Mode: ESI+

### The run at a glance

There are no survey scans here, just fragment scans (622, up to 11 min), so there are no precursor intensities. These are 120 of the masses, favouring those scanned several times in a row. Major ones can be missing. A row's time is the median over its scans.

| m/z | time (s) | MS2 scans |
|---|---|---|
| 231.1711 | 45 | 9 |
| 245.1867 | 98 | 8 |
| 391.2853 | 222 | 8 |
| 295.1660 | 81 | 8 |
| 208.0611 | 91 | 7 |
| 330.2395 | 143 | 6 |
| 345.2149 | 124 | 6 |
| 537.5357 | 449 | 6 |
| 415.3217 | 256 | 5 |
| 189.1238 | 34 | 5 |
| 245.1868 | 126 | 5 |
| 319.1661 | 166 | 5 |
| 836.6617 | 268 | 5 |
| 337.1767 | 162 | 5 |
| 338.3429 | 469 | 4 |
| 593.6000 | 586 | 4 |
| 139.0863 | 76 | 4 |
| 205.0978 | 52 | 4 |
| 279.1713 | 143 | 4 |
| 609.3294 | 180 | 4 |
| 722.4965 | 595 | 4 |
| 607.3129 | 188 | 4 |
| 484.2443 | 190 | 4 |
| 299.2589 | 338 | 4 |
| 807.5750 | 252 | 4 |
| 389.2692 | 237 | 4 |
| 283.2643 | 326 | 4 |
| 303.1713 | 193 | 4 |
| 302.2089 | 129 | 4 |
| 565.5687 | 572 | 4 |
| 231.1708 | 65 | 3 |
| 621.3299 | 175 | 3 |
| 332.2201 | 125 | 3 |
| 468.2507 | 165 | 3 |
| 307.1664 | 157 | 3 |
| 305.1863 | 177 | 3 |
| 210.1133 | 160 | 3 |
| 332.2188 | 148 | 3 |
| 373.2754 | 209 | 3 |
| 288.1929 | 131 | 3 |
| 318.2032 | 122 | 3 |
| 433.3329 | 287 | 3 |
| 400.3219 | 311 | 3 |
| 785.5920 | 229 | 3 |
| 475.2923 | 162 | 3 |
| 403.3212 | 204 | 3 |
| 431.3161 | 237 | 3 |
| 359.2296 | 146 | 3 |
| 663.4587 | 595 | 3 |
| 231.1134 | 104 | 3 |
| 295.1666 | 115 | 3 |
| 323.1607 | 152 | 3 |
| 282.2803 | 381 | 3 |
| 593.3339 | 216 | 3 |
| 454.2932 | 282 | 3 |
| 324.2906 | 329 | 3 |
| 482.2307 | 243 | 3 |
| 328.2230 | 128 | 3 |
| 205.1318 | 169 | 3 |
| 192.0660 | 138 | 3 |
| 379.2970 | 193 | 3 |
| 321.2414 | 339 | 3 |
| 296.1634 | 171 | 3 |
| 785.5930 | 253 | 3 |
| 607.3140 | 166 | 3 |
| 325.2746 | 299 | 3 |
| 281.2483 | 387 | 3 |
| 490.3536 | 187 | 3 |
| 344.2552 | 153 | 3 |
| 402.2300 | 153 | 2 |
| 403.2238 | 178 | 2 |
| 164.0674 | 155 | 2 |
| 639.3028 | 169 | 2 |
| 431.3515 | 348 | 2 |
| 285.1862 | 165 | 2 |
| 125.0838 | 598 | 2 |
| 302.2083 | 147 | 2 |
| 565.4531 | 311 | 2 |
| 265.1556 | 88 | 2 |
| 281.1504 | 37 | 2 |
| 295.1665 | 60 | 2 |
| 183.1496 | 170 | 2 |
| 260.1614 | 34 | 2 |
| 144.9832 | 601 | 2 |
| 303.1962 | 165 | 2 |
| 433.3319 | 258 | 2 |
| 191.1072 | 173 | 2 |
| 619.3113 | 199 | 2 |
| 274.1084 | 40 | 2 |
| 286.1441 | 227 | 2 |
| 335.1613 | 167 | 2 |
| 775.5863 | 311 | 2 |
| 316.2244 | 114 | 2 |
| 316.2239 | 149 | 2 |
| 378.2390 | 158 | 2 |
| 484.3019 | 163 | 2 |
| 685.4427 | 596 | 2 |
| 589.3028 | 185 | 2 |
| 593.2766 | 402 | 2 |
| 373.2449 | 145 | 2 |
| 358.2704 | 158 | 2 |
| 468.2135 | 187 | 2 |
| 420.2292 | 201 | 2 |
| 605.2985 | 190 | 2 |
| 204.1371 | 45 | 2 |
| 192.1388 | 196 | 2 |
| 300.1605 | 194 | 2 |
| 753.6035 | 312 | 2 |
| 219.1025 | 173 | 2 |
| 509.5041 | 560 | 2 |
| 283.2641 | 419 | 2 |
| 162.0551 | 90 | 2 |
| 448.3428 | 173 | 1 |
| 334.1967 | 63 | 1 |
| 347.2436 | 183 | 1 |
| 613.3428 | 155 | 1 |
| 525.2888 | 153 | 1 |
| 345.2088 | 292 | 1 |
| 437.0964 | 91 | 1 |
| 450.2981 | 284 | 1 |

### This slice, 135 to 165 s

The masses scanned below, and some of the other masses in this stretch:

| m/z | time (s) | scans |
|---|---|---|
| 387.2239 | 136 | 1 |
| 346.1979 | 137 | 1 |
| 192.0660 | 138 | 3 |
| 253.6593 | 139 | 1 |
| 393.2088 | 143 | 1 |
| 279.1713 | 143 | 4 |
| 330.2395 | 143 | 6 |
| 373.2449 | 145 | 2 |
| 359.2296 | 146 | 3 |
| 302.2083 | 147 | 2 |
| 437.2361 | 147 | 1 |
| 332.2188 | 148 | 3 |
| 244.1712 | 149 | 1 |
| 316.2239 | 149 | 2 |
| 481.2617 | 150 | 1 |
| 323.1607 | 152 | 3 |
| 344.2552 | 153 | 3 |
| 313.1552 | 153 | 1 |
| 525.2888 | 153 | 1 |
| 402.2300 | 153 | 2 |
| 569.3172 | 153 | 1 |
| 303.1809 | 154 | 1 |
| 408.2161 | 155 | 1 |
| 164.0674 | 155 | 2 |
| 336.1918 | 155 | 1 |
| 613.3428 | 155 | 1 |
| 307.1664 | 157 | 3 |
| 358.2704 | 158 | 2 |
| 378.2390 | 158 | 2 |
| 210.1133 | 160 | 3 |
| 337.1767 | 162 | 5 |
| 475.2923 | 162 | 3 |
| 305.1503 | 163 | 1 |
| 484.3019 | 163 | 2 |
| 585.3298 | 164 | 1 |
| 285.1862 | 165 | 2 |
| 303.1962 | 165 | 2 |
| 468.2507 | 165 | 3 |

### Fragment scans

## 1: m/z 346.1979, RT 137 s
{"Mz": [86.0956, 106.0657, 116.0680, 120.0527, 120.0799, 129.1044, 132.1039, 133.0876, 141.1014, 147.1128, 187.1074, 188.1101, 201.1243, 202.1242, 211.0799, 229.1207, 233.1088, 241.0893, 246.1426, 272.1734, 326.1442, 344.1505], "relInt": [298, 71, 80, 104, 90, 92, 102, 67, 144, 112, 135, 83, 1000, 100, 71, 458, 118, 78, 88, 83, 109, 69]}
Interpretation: Tentative composition C15H28N3O6+. (p = 0.62).
Fragment ions:
  86.0956: C5H12N+
  106.0657: C7H8N+
  120.0799: C8H10N+
  141.1014: C7H13N2O+
  147.1128: C6H15N2O2+
  187.1074: C8H15N2O3+
  201.1243: C9H17N2O3+
  229.1207: C13H15N3O+•
Structure candidates for C15H27N3O6 [M+H]+, most likely first:
  Leu-Asp-Val, CC(C)CC(N)C(=O)NC(CC(=O)O)C(=O)NC(C(=O)O)C(C)C, p=32%
  Ile-Asp-Val, CCC(C)C(N)C(=O)NC(CC(=O)O)C(=O)NC(C(=O)O)C(C)C, p=7%
  Asp-Leu-Val, CC(C)CC(NC(=O)C(N)CC(=O)O)C(=O)NC(C(=O)O)C(C)C, p=5%
  Asp-Ile-Val, CCC(C)C(NC(=O)C(N)CC(=O)O)C(=O)NC(C(=O)O)C(C)C, p=5%
  Val-Asp-Ile, CCC(C)C(NC(=O)C(CC(=O)O)NC(=O)C(N)C(C)C)C(=O)O, p=3%
  none of these, p=48%

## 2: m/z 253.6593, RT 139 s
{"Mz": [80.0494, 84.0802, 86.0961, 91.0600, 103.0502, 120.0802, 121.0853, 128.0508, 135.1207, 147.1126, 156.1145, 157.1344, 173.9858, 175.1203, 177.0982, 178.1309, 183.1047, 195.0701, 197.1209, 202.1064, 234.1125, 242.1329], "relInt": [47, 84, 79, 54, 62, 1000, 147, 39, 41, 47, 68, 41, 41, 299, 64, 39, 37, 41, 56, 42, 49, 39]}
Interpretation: Formula: undetermined. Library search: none.

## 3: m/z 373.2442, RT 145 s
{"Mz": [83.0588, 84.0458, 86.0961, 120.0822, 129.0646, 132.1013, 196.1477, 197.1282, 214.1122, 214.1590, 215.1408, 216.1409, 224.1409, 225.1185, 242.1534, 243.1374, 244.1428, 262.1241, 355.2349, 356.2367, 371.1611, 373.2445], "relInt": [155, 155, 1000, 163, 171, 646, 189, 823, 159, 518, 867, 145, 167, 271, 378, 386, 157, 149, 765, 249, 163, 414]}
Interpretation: Tentative composition C17H33N4O5+. (p = 0.77).
Fragment ions:
  86.0961: C5H12N+
  132.1013: C6H14NO2+
  197.1282: C10H17N2O2+
  214.1590: C15H20N+
  224.1409: C13H20O3+•
  225.1185: C6H17N4O5+
  242.1534: C16H20NO+
  355.2349: C17H31N4O4+
  373.2445: C17H33N4O5+ precursor
Structure candidates for C17H32N4O5 [M+H]+, most likely first:
  Gln-Ile-Ile, CCC(C)C(NC(=O)C(NC(=O)C(N)CCC(N)=O)C(C)CC)C(=O)O, p=10%
  Leu-Gln-Ile, CCC(C)C(NC(=O)C(CCC(N)=O)NC(=O)C(N)CC(C)C)C(=O)O, p=8%
  Gln-Ile-Leu, CCC(C)C(NC(=O)C(N)CCC(N)=O)C(=O)NC(CC(C)C)C(=O)O, p=7%
  none of these, p=75%

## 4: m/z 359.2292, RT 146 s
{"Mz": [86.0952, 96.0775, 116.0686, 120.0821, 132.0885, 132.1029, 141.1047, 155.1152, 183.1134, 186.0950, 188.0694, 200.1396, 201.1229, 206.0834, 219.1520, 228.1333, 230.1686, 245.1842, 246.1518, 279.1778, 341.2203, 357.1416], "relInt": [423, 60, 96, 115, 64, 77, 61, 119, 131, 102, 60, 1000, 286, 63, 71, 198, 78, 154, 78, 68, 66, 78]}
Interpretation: Tentative composition C16H31N4O5+. (p = 0.79).
Fragment ions:
  183.1134: C9H15N2O2+
  188.0694: C11H10NO2+
  200.1396: C9H18N3O2+
  201.1229: C9H17N2O3+
  228.1333: C10H18N3O3+
  245.1842: C12H25N2O3+
  341.2203: C16H29N4O4+
Structure candidates for C16H30N4O5 [M+H]+, most likely first:
  Ile-Asn-Ile, CCC(C)C(N)C(=O)NC(CC(N)=O)C(=O)NC(C(=O)O)C(C)CC, p=9%
  Leu-Asn-Ile, CCC(C)C(NC(=O)C(CC(N)=O)NC(=O)C(N)CC(C)C)C(=O)O, p=7%
  Asn-Leu-Leu, CC(C)CC(NC(=O)C(CC(C)C)NC(=O)C(N)CC(N)=O)C(=O)O, p=6%
  Asn-Ile-Ile, CCC(C)C(NC(=O)C(NC(=O)C(N)CC(N)=O)C(C)CC)C(=O)O, p=6%
  Leu-Asn-Leu, CC(C)CC(N)C(=O)NC(CC(N)=O)C(=O)NC(CC(C)C)C(=O)O, p=5%
  none of these, p=67%

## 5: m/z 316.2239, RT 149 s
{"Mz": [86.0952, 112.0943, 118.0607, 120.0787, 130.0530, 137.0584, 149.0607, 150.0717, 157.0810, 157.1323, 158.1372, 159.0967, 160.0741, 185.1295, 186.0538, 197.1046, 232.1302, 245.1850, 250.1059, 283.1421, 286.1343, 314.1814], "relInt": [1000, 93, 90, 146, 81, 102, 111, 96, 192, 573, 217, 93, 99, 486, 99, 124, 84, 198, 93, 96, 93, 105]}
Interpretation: Likely formula C15H29N3O4 ([M+H]+, ion C15H30N3O4+). A better scan would help confirm this. (p = 0.92).
Fragment ions:
  118.0607: C3H8N3O2+
  137.0584: C6H7N3O+•
  157.1323: C8H17N2O+
  185.1295: C9H17N2O2+
  197.1046: C10H15NO3+•
  232.1302: C9H18N3O4+
  245.1850: C12H25N2O3+
Structure candidates for C15H29N3O4 [M+H]+, most likely first:
  Ala-Leu-Leu, CC(C)CC(NC(=O)C(CC(C)C)NC(=O)C(C)N)C(=O)O, p=6%
  Ala-Ile-Leu, CCC(C)C(NC(=O)C(C)N)C(=O)NC(CC(C)C)C(=O)O, p=4%
  Ala-Ile-Ile, CCC(C)C(NC(=O)C(NC(=O)C(C)N)C(C)CC)C(=O)O, p=3%
  Ala-Leu-Ile, CCC(C)C(NC(=O)C(CC(C)C)NC(=O)C(C)N)C(=O)O, p=3%
  none of these, p=84%

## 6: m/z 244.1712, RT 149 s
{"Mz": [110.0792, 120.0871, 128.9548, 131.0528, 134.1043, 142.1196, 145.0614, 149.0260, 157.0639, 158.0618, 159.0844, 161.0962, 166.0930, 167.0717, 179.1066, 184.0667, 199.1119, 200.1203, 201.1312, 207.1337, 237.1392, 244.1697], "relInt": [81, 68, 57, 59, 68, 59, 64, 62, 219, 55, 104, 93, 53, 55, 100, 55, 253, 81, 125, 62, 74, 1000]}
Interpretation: Tentatively 3-Hydroxymorphinan, Oc1ccc2c(c1)C13CCCCC1C(C2)NCC3 (C16H21NO, [M+H]+).

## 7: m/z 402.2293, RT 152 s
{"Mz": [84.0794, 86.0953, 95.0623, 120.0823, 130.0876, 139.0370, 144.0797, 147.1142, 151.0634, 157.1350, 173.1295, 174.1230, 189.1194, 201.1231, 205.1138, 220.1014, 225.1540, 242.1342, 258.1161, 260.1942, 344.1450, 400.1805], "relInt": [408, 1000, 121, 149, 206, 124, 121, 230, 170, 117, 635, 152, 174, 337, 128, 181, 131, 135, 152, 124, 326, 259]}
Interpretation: By mass alone: 86.0953 C5H12N+. Formula: undetermined. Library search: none.

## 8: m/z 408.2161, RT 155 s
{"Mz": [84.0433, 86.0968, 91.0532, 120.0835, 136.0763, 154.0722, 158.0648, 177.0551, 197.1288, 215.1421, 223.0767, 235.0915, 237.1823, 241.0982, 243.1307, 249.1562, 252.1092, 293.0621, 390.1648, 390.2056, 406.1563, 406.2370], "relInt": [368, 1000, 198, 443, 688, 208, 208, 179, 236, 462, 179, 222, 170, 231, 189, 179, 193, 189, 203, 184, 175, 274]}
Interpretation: Losses from the precursor: H2O to 390.2056. By mass alone: 136.0763 C8H10NO+, 86.0968 C5H12N+. Formula: undetermined. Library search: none.

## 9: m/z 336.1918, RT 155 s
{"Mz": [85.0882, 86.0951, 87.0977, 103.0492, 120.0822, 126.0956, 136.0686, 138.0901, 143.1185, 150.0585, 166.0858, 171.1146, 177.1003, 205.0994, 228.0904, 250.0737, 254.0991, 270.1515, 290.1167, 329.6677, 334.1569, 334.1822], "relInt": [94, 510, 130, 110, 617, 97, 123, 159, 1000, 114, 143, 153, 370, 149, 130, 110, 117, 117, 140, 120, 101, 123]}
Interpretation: Composition C17H26N3O4+; not identified further. A better scan would help confirm this.

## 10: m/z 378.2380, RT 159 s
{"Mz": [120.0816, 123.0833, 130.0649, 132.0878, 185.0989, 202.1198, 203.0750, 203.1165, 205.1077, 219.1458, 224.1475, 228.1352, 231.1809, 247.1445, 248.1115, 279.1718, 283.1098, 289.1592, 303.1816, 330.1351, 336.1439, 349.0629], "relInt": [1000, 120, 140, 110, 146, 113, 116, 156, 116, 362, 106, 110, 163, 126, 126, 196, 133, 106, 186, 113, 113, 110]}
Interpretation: Tentative composition C20H32N3O4+. A better scan would help confirm this. (p = 0.76).
Fragment ions:
  120.0816: C8H10N+
  130.0649: C9H8N+
  203.1165: C12H15N2O+
  247.1445: C14H19N2O2+
  279.1718: C15H23N2O3+
  303.1816: C18H25NO3+•

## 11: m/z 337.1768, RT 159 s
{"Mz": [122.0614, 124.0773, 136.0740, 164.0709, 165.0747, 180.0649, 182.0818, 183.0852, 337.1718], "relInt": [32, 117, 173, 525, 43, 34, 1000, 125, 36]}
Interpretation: Likely formula C17H24N2O5 ([M+H]+, ion C17H25N2O5+). A better scan would help confirm this. (p = 0.76).
Fragment ions:
  164.0709: C9H10NO2+
  182.0818: C9H12NO3+
  337.1718: C17H25N2O5+ precursor

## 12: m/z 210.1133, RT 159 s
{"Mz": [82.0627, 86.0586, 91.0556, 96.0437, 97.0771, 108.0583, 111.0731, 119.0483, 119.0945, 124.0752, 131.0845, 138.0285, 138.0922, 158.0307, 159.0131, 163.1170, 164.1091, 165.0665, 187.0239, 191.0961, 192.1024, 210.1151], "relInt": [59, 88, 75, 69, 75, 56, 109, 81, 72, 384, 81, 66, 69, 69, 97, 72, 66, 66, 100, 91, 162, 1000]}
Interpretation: Losses from the precursor: H2O to 192.1024. Tentative formulas, best first: C11H16NO3+, score 0.84. The first would be C11H15NO3 as [M+H]+. Under C11H16NO3+: assigned ions: 192.1024 C11H14NO2+, 138.0922 C8H12NO+, 131.0845 C10H11+, 124.0752 C7H10NO+, 119.0483 C8H7O+, 96.0437 C5H6NO+. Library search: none.

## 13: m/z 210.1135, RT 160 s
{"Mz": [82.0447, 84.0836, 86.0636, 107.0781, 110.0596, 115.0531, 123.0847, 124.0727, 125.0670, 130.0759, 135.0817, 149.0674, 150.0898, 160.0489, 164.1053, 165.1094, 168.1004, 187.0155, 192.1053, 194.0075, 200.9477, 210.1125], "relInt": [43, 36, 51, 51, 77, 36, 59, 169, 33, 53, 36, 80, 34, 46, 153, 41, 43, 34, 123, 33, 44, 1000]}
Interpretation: Tentative composition C11H16NO3+. A better scan would help confirm this.

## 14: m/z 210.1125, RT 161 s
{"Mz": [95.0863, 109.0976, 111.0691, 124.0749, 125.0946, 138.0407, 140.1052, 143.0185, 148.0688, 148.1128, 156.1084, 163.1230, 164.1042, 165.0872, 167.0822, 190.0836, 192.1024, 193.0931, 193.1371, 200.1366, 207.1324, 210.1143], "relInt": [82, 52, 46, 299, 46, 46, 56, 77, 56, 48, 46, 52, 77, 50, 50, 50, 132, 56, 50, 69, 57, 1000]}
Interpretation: Losses from the precursor: H2O to 192.1024. Tentative formulas, best first: C11H16NO3+, score 0.65. The first would be C11H15NO3 as [M+H]+. Under C11H16NO3+: fragment formulas: 192.1024 C11H14NO2+, 148.1128 C10H14N+, 124.0749 C7H10NO+, 95.0863 C7H11+. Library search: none.

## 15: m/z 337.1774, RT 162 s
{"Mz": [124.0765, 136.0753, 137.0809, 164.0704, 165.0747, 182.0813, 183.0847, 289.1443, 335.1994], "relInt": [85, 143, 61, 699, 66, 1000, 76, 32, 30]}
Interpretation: Tentative composition C17H25N2O5+. A better scan would help confirm this. (p = 0.72).
Fragment ions:
  124.0765: C7H10NO+
  136.0753: C8H10NO+
  164.0704: C9H10NO2+
  182.0813: C9H12NO3+

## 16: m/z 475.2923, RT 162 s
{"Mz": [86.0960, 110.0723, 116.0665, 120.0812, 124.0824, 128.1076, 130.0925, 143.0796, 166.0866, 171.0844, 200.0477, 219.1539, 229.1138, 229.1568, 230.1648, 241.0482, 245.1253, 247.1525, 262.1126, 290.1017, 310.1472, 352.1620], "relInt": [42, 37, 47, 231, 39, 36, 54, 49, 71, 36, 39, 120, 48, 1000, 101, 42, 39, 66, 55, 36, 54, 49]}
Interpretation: Tentative composition C25H39N4O5+. (p = 0.55).
Fragment ions:
  86.0960: C5H12N+
  120.0812: C8H10N+
  166.0866: C9H12NO2+
  230.1648: C14H20N3+
  241.0482: C14H9O4+

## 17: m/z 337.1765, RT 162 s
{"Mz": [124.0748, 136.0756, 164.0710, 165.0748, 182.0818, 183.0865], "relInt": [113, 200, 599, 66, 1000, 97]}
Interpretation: Likely formula C17H24N2O5 ([M+H]+, ion C17H25N2O5+). A better scan would help confirm this. (p = 0.72).
Fragment ions:
  124.0748: C7H10NO+
  136.0756: C8H10NO+
  164.0710: C9H10NO2+
  182.0818: C9H12NO3+

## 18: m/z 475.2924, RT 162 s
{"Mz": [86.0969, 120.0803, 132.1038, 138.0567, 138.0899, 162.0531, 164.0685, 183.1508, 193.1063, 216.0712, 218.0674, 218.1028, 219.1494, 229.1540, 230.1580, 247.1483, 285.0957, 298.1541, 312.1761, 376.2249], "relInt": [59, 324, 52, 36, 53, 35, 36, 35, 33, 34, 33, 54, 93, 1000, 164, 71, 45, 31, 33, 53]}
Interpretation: Likely formula C25H38N4O5 ([M+H]+, ion C25H39N4O5+). (p = 0.94).
Fragment ions:
  86.0969: C5H12N+
  120.0803: C8H10N+
  218.1028: C9H16NO5+
  219.1494: C13H19N2O+
  229.1540: C11H21N2O3+
  247.1483: C19H19+
Structure candidates for C25H38N4O5 [M+H]+, most likely first:
  CCC(C)C(NC(=O)C1CCCN1C(=O)C(Cc1ccccc1)NC(=O)C(N)C(C)C)C(=O)O (in silico), p=12%
  CC(C)CC(NC(=O)C1CCCN1C(=O)C(Cc1ccccc1)NC(=O)C(N)C(C)C)C(=O)O (in silico), p=5%
  none of these, p=83%

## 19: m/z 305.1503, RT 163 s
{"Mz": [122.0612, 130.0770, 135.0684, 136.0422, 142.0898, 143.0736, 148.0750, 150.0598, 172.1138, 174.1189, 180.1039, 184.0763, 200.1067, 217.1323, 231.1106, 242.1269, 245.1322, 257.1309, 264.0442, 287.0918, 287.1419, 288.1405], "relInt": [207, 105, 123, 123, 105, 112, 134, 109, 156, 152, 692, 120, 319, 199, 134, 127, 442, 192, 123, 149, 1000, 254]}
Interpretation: Tentative composition C16H21N2O4+.

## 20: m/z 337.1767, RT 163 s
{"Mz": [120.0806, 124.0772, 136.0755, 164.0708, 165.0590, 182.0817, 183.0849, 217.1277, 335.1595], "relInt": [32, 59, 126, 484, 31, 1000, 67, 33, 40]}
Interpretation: Likely formula C17H24N2O5 ([M+H]+, ion C17H25N2O5+). A better scan would help confirm this. (p = 0.73).
Fragment ions:
  136.0755: C8H10NO+
  164.0708: C9H10NO2+
  182.0817: C9H12NO3+

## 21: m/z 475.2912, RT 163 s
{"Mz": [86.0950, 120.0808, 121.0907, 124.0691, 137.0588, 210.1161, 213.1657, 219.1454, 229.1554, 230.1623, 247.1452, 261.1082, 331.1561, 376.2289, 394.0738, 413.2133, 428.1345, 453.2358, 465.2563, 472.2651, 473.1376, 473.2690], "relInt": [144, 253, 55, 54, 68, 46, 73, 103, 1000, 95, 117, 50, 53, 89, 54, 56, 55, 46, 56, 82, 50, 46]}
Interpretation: Tentative composition C25H39N4O5+. (p = 0.65).
Fragment ions:
  120.0808: C8H10N+
  137.0588: C8H9O2+
  219.1454: C8H19N4O3+
  229.1554: C11H21N2O3+
  247.1452: C14H19N2O2+

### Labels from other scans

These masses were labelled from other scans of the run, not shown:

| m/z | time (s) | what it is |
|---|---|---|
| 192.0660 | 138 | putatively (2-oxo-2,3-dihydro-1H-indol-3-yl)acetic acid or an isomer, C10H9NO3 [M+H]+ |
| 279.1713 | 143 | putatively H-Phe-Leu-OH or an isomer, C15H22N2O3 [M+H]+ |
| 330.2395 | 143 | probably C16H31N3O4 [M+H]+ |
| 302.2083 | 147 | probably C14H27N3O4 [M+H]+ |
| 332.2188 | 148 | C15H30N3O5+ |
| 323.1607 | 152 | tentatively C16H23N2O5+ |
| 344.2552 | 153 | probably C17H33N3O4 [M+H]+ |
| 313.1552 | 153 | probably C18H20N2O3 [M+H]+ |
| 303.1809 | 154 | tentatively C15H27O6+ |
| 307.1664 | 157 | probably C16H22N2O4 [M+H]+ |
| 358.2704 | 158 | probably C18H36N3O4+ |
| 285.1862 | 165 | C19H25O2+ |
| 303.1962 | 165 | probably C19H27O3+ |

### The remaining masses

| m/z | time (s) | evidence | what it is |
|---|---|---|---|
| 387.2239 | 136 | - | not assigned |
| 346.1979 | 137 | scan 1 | tentatively C15H28N3O6+ |
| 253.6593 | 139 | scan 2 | not assigned |
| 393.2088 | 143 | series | likely a PEG-type polymer or detergent, one of a series 44.026 Da apart in neutral mass |
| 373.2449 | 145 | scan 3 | tentatively C17H33N4O5+ |
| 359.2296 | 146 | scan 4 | tentatively C16H31N4O5+ |
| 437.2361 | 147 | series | likely a PEG-type polymer or detergent, one of a series 44.026 Da apart in neutral mass |
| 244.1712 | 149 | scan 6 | tentatively 3-Hydroxymorphinan, C16H21NO [M+H]+ |
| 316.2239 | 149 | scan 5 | probably C15H29N3O4 [M+H]+ |
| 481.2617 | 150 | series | likely a PEG-type polymer or detergent, one of a series 44.026 Da apart in neutral mass |
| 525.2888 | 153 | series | likely a PEG-type polymer or detergent, one of a series 44.026 Da apart in neutral mass |
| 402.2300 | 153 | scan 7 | not assigned |
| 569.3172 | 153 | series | likely a PEG-type polymer or detergent, one of a series 44.026 Da apart in neutral mass |
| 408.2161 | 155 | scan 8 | not assigned |
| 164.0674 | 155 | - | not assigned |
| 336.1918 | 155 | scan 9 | probably C17H26N3O4+ |
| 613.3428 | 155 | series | likely a PEG-type polymer or detergent, one of a series 44.026 Da apart in neutral mass |
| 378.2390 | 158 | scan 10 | tentatively C20H32N3O4+ |
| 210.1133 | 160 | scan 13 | tentatively C11H16NO3+ |
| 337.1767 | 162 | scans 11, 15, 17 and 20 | probably C17H24N2O5 [M+H]+ |
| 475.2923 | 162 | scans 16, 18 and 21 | probably C25H38N4O5 [M+H]+ |
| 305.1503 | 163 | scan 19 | tentatively C16H21N2O4+ |
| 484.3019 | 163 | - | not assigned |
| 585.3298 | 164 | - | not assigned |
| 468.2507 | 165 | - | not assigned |